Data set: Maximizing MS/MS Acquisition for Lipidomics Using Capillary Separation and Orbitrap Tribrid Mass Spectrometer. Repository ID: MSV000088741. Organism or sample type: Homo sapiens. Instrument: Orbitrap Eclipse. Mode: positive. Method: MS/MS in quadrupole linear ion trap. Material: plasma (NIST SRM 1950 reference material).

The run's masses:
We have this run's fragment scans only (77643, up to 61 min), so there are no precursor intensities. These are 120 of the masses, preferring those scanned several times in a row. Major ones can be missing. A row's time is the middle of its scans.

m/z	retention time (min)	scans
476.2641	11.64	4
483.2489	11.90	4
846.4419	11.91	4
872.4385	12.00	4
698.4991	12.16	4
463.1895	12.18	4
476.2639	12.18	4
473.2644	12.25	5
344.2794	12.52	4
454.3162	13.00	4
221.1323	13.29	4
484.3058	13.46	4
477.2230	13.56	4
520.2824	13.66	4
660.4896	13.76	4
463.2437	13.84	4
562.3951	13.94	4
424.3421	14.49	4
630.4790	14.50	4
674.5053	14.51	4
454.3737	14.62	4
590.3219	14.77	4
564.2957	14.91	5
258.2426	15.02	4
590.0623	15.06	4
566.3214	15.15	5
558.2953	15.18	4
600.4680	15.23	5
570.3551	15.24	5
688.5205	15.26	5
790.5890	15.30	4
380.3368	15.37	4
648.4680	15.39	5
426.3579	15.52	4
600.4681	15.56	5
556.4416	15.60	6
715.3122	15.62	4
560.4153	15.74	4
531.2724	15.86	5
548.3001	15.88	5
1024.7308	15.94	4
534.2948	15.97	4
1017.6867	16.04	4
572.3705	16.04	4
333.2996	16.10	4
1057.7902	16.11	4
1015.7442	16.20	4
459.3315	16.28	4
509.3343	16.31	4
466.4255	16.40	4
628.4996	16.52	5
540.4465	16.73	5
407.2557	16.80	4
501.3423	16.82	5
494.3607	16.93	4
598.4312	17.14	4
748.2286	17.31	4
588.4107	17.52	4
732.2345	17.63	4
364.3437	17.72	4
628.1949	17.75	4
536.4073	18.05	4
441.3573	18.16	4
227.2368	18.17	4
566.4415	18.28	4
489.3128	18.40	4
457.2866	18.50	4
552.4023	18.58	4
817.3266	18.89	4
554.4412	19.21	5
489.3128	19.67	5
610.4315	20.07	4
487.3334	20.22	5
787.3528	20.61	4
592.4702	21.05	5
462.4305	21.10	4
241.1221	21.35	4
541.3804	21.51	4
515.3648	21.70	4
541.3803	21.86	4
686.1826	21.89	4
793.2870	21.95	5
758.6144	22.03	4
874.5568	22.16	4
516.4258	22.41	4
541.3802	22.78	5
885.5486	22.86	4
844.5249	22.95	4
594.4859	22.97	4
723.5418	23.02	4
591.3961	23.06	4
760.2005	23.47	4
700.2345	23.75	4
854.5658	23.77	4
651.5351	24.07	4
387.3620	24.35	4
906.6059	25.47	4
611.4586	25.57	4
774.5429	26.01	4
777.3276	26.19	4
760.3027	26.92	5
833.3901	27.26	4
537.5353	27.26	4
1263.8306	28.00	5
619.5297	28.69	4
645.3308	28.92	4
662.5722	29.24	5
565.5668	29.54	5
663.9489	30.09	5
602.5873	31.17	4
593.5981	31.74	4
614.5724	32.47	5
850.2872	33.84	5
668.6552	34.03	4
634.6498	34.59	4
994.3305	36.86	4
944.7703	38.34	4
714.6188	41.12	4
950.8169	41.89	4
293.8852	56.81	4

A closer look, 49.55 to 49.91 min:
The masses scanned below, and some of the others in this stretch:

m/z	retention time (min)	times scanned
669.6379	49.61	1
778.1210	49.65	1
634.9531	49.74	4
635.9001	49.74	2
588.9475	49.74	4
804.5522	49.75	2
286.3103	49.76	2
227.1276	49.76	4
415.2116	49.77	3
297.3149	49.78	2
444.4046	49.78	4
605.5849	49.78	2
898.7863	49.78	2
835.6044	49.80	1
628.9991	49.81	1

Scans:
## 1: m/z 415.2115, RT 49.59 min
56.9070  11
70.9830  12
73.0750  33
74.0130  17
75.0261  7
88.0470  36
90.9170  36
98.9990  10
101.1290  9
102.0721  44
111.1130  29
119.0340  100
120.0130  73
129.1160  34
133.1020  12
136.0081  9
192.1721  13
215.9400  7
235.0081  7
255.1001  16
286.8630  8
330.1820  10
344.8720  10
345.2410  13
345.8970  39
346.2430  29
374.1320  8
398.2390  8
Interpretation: Best ion formula, uncertain: C24H31O6+. Some main peaks are unassigned, so the spectrum may be mixed.

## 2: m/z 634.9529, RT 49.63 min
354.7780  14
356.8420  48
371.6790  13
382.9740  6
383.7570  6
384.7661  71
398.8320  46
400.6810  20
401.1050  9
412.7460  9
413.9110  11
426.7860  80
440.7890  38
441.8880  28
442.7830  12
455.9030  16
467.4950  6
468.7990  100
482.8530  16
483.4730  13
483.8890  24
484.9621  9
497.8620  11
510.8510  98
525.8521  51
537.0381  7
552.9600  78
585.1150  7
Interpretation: Reads as inorganic or metal-containing ion.

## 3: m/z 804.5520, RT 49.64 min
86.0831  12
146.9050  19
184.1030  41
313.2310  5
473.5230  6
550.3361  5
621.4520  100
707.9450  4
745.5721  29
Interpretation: Best ion formula, uncertain: C44H80NNaO8P+. A better scan would help confirm this.

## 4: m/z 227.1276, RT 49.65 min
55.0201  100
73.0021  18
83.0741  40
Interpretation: Composition C12H19O4+; not identified further. A better scan would help confirm this. Some main peaks are unassigned, so the spectrum may be mixed.

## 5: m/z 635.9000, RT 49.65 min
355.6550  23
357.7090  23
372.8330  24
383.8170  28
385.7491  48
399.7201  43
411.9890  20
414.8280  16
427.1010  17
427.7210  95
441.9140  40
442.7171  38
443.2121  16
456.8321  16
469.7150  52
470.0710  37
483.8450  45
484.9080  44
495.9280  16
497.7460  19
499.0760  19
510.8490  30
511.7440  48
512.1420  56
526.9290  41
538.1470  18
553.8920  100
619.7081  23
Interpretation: Reads as inorganic or metal-containing ion.

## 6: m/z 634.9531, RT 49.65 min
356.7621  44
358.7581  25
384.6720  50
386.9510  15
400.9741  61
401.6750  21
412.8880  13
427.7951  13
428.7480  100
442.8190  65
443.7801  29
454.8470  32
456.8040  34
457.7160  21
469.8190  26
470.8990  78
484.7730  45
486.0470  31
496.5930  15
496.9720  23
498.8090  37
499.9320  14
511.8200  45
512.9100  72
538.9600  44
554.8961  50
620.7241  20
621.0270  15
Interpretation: Reads as inorganic or metal-containing ion.

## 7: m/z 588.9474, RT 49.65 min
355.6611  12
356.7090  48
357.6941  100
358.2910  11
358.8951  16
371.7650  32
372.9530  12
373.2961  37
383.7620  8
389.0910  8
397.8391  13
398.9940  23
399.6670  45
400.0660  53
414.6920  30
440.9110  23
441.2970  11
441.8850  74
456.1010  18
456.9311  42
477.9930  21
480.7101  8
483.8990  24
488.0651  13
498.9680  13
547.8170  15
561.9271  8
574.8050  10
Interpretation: Reads as inorganic or metal-containing ion.

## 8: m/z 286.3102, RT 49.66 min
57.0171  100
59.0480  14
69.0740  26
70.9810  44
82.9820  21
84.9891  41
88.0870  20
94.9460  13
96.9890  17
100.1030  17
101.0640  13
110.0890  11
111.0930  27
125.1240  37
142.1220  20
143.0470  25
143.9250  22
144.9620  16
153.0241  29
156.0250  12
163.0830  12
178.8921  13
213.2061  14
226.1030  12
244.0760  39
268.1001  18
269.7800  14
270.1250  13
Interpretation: No formula scored well. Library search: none.

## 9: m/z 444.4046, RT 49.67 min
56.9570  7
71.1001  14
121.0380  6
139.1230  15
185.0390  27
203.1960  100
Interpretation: Composition C26H54NO4+; not identified further. A better scan would help confirm this. Some main peaks are unassigned, so the spectrum may be mixed.

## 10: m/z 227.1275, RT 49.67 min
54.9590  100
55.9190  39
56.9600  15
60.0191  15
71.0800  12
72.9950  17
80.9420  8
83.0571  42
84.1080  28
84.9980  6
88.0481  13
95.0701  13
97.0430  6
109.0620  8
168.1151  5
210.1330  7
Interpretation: Composition C12H19O4+; not identified further. A better scan would help confirm this. Some main peaks are unassigned, so the spectrum may be mixed.

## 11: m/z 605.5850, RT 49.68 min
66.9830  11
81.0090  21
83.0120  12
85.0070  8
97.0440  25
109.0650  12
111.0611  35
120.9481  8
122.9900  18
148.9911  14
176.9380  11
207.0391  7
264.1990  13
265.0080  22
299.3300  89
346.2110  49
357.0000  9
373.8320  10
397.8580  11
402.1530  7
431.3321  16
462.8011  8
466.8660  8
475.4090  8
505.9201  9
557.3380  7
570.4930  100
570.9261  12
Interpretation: No formula scored well. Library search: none.

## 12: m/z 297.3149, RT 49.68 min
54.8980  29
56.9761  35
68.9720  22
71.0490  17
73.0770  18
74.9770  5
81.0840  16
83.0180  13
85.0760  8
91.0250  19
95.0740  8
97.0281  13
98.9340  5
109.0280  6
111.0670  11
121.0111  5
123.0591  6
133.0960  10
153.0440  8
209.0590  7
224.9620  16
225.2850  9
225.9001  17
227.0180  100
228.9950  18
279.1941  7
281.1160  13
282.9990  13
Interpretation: No formula scored well. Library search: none.

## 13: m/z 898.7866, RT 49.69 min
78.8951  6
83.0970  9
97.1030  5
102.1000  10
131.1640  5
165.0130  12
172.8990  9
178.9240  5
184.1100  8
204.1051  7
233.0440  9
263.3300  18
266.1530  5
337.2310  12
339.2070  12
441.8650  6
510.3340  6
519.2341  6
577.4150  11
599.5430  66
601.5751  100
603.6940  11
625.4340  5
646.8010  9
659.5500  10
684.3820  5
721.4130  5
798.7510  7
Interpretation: Best ion formula, uncertain: C57H104NO6+.

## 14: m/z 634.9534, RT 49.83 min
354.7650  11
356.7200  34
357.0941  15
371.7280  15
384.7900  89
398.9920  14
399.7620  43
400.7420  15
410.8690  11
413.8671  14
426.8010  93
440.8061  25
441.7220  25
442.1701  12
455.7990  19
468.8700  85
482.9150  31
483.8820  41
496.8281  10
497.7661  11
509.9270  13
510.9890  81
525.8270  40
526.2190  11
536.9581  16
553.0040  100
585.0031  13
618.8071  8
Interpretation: Reads as inorganic or metal-containing ion.

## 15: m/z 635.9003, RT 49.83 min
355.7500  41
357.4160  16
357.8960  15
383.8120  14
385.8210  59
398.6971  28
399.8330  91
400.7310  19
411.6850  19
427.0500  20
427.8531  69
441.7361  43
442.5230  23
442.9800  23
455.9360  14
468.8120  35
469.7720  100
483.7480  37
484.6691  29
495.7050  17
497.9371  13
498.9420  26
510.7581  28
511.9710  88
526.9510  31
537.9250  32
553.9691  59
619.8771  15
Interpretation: Reads as inorganic or metal-containing ion.

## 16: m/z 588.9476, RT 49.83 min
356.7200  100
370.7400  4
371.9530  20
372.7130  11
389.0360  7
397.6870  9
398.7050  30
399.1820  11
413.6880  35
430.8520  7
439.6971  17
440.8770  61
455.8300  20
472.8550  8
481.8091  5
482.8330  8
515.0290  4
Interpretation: Reads as inorganic or metal-containing ion.

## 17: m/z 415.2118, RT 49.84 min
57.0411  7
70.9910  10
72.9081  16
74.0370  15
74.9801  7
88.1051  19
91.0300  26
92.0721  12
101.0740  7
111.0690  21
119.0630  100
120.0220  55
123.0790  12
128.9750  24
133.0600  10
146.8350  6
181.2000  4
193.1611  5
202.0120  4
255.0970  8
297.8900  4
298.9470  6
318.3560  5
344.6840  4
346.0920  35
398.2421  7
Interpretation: Best ion formula, uncertain: C24H31O6+. A better scan would help confirm this. Some main peaks are unassigned, so the spectrum may be mixed.

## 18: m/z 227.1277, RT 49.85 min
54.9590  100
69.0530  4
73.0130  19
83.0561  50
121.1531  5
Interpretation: Composition C12H19O4+; not identified further. A better scan would help confirm this. Some main peaks are unassigned, so the spectrum may be mixed.

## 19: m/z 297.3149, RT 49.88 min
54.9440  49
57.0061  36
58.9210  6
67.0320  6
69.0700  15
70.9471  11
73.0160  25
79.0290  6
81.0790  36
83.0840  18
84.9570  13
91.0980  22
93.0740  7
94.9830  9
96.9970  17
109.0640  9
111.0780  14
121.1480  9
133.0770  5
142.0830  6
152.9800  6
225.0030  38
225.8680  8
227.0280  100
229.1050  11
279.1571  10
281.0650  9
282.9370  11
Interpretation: No formula scored well. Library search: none.

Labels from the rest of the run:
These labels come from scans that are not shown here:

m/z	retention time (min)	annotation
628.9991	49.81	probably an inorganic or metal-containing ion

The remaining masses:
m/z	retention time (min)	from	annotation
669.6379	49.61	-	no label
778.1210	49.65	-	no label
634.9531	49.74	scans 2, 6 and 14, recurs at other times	probably an inorganic or metal-containing ion (perhaps background, or a peak's tail)
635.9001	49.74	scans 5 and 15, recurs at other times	probably an inorganic or metal-containing ion (perhaps background, or a peak's tail)
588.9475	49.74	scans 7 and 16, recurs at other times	probably an inorganic or metal-containing ion (perhaps background, or a peak's tail)
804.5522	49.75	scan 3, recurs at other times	tentatively C44H80NNaO8P+ (perhaps background, or a peak's tail)
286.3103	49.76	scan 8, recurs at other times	no label (perhaps background, or a peak's tail)
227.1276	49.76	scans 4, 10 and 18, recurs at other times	probably C12H19O4+ (the spectrum may be mixed) (perhaps background, or a peak's tail)
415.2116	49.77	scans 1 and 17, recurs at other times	tentatively C24H31O6+ (the spectrum may be mixed) (perhaps background, or a peak's tail)
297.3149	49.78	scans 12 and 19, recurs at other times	no label (perhaps background, or a peak's tail)
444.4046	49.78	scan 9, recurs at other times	probably C26H54NO4+ (the spectrum may be mixed) (perhaps background, or a peak's tail)
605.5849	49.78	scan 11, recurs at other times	no label (perhaps background, or a peak's tail)
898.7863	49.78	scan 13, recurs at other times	tentatively C57H104NO6+ (perhaps background, or a peak's tail)
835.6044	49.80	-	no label